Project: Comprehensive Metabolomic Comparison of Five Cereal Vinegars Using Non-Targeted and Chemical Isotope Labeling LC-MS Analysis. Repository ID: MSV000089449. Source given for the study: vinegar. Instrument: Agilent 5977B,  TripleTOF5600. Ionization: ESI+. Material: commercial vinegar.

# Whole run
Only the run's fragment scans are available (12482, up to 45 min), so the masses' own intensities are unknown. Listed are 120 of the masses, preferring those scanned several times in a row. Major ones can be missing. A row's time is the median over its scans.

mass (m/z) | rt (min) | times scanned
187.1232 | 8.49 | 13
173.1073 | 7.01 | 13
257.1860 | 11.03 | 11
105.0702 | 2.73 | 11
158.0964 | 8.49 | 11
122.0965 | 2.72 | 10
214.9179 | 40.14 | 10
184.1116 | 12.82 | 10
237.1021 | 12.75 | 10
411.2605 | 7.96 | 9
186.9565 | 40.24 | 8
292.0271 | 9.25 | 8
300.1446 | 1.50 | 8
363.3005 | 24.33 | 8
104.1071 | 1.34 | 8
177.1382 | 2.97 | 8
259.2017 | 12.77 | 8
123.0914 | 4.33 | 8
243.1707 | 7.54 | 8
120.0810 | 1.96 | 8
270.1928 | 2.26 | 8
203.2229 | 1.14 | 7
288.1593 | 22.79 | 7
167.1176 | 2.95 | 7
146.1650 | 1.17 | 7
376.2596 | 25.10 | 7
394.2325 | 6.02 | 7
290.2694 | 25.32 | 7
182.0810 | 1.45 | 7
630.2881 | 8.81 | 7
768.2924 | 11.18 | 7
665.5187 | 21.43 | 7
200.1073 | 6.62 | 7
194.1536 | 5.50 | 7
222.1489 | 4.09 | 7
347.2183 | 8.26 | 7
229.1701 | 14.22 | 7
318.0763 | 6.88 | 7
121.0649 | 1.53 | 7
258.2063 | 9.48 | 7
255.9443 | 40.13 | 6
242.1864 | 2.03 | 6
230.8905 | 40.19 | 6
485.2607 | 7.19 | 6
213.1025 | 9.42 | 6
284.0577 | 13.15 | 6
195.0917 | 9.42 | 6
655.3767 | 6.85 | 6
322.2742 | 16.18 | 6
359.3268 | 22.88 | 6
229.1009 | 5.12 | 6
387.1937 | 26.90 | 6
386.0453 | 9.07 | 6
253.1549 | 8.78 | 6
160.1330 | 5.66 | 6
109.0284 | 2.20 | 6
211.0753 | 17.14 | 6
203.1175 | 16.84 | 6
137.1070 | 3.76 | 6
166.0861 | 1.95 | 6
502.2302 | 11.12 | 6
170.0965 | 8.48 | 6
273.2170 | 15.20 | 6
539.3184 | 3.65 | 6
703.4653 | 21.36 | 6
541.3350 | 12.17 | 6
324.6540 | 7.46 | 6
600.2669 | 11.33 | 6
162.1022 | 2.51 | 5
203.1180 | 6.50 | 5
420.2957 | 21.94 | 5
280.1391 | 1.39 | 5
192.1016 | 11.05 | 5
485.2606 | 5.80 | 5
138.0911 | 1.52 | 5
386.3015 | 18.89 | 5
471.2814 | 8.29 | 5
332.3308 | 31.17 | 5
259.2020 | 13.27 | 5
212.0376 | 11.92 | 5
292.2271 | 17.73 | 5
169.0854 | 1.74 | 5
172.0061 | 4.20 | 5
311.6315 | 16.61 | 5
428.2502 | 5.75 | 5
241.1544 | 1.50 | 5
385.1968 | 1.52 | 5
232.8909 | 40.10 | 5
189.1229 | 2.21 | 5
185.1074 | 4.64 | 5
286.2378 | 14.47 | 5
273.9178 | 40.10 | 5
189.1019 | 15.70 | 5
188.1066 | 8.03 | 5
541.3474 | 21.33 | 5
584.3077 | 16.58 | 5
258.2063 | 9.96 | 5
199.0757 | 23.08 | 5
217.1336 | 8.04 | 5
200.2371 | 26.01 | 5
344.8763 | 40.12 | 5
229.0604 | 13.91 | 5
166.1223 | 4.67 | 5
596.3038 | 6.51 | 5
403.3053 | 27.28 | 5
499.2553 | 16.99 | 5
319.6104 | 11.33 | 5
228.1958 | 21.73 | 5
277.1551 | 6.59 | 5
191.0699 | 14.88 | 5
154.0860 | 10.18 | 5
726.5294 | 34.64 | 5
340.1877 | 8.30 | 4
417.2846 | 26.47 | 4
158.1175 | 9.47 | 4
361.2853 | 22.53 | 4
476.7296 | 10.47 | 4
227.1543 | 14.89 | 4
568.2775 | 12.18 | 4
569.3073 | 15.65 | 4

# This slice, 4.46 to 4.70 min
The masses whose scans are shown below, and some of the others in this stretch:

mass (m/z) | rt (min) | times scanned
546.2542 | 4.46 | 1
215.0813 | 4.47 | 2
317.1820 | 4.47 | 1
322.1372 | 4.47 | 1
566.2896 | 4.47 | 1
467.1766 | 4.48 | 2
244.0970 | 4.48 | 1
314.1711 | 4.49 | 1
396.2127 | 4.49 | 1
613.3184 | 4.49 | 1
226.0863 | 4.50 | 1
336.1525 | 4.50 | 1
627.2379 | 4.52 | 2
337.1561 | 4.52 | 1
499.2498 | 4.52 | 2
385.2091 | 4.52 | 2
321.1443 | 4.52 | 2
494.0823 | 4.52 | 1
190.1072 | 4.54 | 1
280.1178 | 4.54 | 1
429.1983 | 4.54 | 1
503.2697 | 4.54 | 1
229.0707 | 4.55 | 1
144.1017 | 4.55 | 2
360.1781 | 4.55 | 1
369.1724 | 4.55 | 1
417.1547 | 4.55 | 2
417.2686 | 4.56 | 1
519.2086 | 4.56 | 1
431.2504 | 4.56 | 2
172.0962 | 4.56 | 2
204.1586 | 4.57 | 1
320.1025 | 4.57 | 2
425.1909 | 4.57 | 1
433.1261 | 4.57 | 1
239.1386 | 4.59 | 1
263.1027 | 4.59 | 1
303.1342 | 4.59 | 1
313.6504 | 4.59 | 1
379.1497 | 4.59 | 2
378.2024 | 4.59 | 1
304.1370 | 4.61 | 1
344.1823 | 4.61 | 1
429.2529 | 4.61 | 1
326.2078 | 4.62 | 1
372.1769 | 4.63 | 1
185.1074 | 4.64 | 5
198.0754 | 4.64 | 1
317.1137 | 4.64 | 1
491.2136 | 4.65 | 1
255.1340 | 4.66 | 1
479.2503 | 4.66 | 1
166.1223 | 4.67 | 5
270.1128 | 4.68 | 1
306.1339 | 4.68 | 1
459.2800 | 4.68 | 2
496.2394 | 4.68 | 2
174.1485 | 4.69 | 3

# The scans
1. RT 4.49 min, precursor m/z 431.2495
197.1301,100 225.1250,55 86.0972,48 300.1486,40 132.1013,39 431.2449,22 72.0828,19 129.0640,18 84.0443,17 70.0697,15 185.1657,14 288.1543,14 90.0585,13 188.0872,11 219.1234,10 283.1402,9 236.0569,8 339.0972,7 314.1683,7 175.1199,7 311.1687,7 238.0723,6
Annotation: By mass alone: 86.0972 C5H12N+, 84.0443 C4H6NO+. Often a marker: 86.0972 (leucine or isoleucine immonium), 84.0443 (glutamate or glutamine fragment); isomers are possible. No confident formula. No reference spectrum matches.

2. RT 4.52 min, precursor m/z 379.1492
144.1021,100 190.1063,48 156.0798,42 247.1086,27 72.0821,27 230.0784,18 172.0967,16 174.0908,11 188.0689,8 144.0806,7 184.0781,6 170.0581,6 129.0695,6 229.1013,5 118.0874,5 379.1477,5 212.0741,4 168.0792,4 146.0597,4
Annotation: Best ion formula, uncertain: C18H23N2O7+. This scan alone may not settle the call.
Peak assignments:
  72.0821 = C4H10N+
  118.0874 = C5H12NO2+
  129.0695 = C10H9+
  144.0806 = C10H10N+
  144.1021 = C7H14NO2+
  146.0597 = C9H8NO+
  172.0967 = C8H14NO3+
  174.0908 = C11H12NO+
  230.0784 = C10H14O6+•
  247.1086 = C13H15N2O3+
  379.1477 = precursor

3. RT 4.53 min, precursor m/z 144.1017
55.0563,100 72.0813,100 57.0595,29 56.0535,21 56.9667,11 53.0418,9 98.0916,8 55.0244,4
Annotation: Composition C7H14NO2+; not identified further. Some main peaks are unassigned, so the spectrum may be mixed.

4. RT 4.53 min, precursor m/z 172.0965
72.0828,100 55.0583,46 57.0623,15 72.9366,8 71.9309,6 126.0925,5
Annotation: Best ion formula, uncertain: C8H14NO3+. This scan alone may not settle the call. Some main peaks are unassigned, so the spectrum may be mixed.

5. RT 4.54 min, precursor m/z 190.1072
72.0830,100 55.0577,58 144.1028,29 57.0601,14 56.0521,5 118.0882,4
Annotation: Best ion formula, uncertain: C8H16NO4+. Another ion of the same compound would help confirm this. Some main peaks are unassigned, so the spectrum may be mixed.

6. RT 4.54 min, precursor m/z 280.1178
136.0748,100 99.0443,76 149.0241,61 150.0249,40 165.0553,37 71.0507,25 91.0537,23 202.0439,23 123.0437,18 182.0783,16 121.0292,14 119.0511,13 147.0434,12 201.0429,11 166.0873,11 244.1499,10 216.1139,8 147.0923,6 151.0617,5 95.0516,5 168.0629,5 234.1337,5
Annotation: C14H18NO5+; most likely C14H17NO5 as [M+H]+. No structure assigned.
Structure candidates for C14H17NO5 [M+H]+, most likely first:
  CC(=O)CCC(=O)NC(Cc1ccc(O)cc1)C(=O)O (in silico), p=10%
  something else, p=90%
Peak assignments:
  91.0537 = C7H7+
  99.0443 = C5H7O2+
  121.0292 = C7H5O2+
  123.0437 = C7H7O2+
  147.0434 = C9H7O2+
  149.0241 = C8H5O3+
  165.0553 = C9H9O3+
  166.0873 = C9H12NO2+
  201.0429 = C11H7NO3+•

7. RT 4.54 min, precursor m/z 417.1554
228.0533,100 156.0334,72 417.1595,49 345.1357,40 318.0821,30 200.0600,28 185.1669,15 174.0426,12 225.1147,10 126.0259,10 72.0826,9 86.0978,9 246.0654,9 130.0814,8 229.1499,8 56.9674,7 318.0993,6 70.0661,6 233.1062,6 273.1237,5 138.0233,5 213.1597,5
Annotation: By mass alone: 86.0978 C5H12N+, 70.0661 C4H8N+. No confident formula. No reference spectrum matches.

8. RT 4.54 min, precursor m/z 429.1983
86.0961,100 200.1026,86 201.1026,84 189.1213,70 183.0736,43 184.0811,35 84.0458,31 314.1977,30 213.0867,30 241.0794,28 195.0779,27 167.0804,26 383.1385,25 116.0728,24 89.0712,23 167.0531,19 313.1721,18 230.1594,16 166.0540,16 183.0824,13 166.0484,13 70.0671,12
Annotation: By mass alone: 89.0712 C3H9N2O+, 86.0961 C5H12N+. Often a marker: 86.0961 (leucine or isoleucine immonium); isomers are possible. No confident formula. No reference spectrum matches.

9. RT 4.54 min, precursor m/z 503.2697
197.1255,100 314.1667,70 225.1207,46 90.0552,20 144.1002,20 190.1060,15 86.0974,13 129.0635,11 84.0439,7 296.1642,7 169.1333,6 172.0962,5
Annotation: By mass alone: 90.0552 C3H8NO2+, 86.0974 C5H12N+. No confident formula. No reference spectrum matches.

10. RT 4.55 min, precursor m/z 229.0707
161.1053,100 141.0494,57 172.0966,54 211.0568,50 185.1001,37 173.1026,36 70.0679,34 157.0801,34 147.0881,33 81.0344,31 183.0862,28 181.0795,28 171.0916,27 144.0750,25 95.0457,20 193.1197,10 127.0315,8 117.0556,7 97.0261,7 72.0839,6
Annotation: By mass alone: 117.0556 C5H9O3+, 81.0344 C5H5O+. No confident formula. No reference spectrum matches.

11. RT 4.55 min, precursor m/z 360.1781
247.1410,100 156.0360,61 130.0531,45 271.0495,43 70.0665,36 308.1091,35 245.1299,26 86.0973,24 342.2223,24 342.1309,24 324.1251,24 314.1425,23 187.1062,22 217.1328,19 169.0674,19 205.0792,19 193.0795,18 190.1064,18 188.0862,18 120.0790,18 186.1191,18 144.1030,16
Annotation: By mass alone: 144.1030 C7H14NO2+, 86.0973 C5H12N+. Often a marker: 86.0973 (leucine or isoleucine immonium); isomers are possible. No confident formula. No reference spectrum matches.

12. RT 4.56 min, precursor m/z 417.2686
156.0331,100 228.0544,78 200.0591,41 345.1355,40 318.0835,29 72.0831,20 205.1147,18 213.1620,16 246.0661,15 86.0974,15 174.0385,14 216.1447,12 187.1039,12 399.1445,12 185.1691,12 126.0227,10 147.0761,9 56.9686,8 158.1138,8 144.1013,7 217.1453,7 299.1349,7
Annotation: By mass alone: 147.0761 C5H11N2O3+, 86.0974 C5H12N+. Often a marker: 86.0974 (leucine or isoleucine immonium); isomers are possible. No confident formula. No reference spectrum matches.

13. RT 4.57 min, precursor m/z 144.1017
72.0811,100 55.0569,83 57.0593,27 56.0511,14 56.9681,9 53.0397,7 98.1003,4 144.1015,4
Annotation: Composition C7H14NO2+; not identified further. Some main peaks are unassigned, so the spectrum may be mixed.

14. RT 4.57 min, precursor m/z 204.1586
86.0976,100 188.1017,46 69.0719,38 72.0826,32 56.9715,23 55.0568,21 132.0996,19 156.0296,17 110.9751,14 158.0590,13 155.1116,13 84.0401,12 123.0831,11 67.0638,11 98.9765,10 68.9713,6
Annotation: Best ion formula, uncertain: C10H22NO3+. Some main peaks are unassigned, so the spectrum may be mixed.

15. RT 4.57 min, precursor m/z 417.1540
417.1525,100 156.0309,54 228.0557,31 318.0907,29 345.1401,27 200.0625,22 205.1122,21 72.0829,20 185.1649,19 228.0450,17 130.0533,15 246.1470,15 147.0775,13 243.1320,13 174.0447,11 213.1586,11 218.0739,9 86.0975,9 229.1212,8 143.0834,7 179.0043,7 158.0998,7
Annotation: By mass alone: 86.0975 C5H12N+. Often a marker: 86.0975 (leucine or isoleucine immonium); isomers are possible. No confident formula. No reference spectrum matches.

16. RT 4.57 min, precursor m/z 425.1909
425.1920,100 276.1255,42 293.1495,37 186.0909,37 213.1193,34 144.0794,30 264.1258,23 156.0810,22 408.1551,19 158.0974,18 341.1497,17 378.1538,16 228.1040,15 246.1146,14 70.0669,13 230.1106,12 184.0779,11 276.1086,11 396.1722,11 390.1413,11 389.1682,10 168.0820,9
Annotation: Mass differences fit C5H8O4 to 293.1495. By mass alone: 158.0974 C11H12N+, 156.0810 C11H10N+. No confident formula. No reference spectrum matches.

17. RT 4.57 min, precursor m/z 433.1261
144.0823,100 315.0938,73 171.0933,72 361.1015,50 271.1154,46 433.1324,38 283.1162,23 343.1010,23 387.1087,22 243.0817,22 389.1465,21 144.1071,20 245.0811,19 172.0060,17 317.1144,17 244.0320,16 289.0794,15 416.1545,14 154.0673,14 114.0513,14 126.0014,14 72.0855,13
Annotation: By mass alone: 144.0823 C10H10N+. No confident formula. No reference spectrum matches.

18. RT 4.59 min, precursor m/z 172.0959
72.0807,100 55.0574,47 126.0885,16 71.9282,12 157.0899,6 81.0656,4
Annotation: C8H14NO3+; most likely C8H13NO3 as [M+H]+. No structure assigned. This scan alone may not settle the call.
Peak assignments:
  72.0807 = C4H10N+

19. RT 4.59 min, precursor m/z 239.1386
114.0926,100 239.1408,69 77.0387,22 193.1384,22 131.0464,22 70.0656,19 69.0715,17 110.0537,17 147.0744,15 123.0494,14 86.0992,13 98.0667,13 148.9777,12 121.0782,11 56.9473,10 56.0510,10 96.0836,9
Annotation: Best ion formula, uncertain: C12H19N2O3+.
Peak assignments:
  70.0656 = C4H8N+
  77.0387 = C6H5+
  114.0926 = C6H12NO+
  131.0464 = C4H7N2O3+
  239.1408 = precursor

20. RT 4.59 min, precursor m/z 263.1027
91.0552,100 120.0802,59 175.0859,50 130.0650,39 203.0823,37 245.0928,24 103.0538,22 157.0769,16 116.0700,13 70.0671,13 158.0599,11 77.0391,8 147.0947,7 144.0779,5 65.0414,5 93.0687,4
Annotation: Tentatively O=C(O)CC1NC(=O)C(Cc2ccccc2)NC1=O or a related isomer (C13H14N2O4, [M+H]+).
Peak assignments:
  77.0391 = C6H5+
  91.0552 = C7H7+
  103.0538 = C8H7+
  116.0700 = C5H10NO2+
  120.0802 = C8H10N+
  130.0650 = C9H8N+
  157.0769 = C10H9N2+
  158.0599 = C10H8NO+
  175.0859 = C10H11N2O+ (loss of C3H4O3)
  203.0823 = C11H11N2O2+ (loss of C2H4O2)
  245.0928 = C13H13N2O3+ (loss of H2O)

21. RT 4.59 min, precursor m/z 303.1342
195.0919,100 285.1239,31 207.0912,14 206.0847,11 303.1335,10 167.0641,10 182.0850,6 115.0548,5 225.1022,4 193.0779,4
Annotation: [M+H]+ of C16H18N2O4; best candidate, uncertain: Aspergillspin B, OCC(O)C(O)CC(O)c1nccc2c1[nH]c1ccccc12.
Structure candidates for C16H18N2O4 [M+H]+, most likely first:
  Aspergillspin B, OCC(O)C(O)CC(O)c1nccc2c1[nH]c1ccccc12, p=61%
  something else, p=39%
Peak assignments:
  115.0548 = C9H7+
  193.0779 = C13H9N2+
  195.0919 = C13H11N2+
  206.0847 = C14H10N2+•
  207.0912 = C14H11N2+
  225.1022 = C14H13N2O+ (loss of C2H6O3)
  285.1239 = C16H17N2O3+ (loss of H2O)
  303.1335 = precursor

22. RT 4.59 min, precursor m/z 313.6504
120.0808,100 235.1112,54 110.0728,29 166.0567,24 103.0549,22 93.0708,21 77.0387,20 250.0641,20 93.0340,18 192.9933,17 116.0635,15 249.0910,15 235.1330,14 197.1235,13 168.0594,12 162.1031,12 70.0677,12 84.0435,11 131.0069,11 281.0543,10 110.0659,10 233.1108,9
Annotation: By mass alone: 103.0549 C8H7+, 93.0708 C7H9+, 77.0387 C6H5+. No confident formula. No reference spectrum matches.

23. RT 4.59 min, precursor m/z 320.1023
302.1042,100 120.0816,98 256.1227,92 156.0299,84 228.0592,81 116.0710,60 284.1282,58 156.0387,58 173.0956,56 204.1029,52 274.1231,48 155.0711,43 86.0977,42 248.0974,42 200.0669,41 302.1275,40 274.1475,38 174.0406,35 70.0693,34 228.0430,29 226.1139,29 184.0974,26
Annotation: Mass differences fit HCl to 284.1282. By mass alone: 120.0816 C8H10N+, 116.0710 C5H10NO2+, 86.0977 C5H12N+. Often a marker: 120.0816 (phenylalanine immonium), 86.0977 (leucine or isoleucine immonium); isomers are possible. No confident formula. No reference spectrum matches.

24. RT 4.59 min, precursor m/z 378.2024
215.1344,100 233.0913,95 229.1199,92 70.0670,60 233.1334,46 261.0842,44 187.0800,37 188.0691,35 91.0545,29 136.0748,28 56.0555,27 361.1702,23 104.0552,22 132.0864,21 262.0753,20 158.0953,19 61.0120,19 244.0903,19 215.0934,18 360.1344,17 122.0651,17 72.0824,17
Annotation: Best ion formula, uncertain: C19H28N3O5+.

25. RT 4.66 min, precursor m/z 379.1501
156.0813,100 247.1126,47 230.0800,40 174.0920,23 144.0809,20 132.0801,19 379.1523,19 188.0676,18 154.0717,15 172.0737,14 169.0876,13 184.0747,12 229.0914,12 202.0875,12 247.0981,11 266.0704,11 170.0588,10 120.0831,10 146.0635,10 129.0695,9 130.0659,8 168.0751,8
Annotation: Best ion formula, uncertain: C18H23N2O7+.
Peak assignments:
  129.0695 = C10H9+
  130.0659 = C9H8N+
  132.0801 = C9H10N+
  144.0809 = C10H10N+
  154.0717 = C4H12NO5+
  156.0813 = C11H10N+
  169.0876 = C9H13O3+
  170.0588 = C8H10O4+•
  174.0920 = C11H12NO+
  202.0875 = C12H12NO2+
  230.0800 = C10H14O6+•
  247.0981 = C14H15O4+
  266.0704 = C15H10N2O3+•
  379.1523 = precursor

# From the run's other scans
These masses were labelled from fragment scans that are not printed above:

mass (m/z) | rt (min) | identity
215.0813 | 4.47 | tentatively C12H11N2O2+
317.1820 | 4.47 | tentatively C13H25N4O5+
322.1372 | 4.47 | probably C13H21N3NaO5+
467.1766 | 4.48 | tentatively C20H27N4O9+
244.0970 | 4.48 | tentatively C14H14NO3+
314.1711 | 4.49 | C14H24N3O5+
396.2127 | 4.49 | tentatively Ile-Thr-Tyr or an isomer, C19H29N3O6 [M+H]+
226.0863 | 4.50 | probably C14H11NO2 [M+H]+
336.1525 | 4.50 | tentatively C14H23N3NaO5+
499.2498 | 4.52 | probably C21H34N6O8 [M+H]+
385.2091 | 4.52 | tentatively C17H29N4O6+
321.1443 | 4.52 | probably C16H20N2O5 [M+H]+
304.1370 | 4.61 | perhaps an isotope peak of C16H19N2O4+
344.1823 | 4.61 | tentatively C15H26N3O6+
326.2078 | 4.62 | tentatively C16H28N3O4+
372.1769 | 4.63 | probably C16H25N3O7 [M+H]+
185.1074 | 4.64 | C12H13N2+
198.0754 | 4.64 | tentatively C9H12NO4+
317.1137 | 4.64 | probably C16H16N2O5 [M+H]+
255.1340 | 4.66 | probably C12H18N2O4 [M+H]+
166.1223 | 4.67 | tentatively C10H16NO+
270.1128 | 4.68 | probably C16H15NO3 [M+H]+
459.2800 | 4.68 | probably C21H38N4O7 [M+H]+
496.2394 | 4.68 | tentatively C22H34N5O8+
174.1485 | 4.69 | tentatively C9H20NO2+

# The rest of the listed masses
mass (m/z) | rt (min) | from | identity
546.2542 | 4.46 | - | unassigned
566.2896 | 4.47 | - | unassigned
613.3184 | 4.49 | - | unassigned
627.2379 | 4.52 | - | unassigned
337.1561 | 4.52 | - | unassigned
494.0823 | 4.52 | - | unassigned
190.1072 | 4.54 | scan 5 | tentatively C8H16NO4+ (the spectrum may be mixed)
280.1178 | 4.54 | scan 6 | probably C14H17NO5 [M+H]+
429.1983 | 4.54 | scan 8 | unassigned
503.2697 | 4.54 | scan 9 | unassigned
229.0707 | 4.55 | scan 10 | unassigned
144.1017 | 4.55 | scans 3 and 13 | probably C7H14NO2+ (the spectrum may be mixed)
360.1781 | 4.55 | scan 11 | unassigned
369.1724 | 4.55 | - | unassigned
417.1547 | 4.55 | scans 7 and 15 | unassigned
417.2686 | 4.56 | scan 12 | unassigned
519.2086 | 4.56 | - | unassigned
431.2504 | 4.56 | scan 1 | unassigned
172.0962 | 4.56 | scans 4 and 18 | probably C8H13NO3 [M+H]+
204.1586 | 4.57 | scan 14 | tentatively C10H22NO3+ (the spectrum may be mixed)
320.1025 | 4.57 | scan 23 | unassigned
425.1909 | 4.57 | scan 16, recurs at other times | unassigned (perhaps background, or a peak's tail)
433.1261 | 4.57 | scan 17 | unassigned
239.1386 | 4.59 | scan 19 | tentatively C12H19N2O3+
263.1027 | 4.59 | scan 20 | tentatively O=C(O)CC1NC(=O)C(Cc2ccccc2)NC1=O or an isomer, C13H14N2O4 [M+H]+
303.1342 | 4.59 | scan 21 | tentatively Aspergillspin B, C16H18N2O4 [M+H]+
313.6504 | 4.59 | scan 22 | unassigned
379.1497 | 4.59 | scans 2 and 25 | tentatively C18H23N2O7+
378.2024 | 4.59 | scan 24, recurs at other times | tentatively C19H28N3O5+ (perhaps background, or a peak's tail)
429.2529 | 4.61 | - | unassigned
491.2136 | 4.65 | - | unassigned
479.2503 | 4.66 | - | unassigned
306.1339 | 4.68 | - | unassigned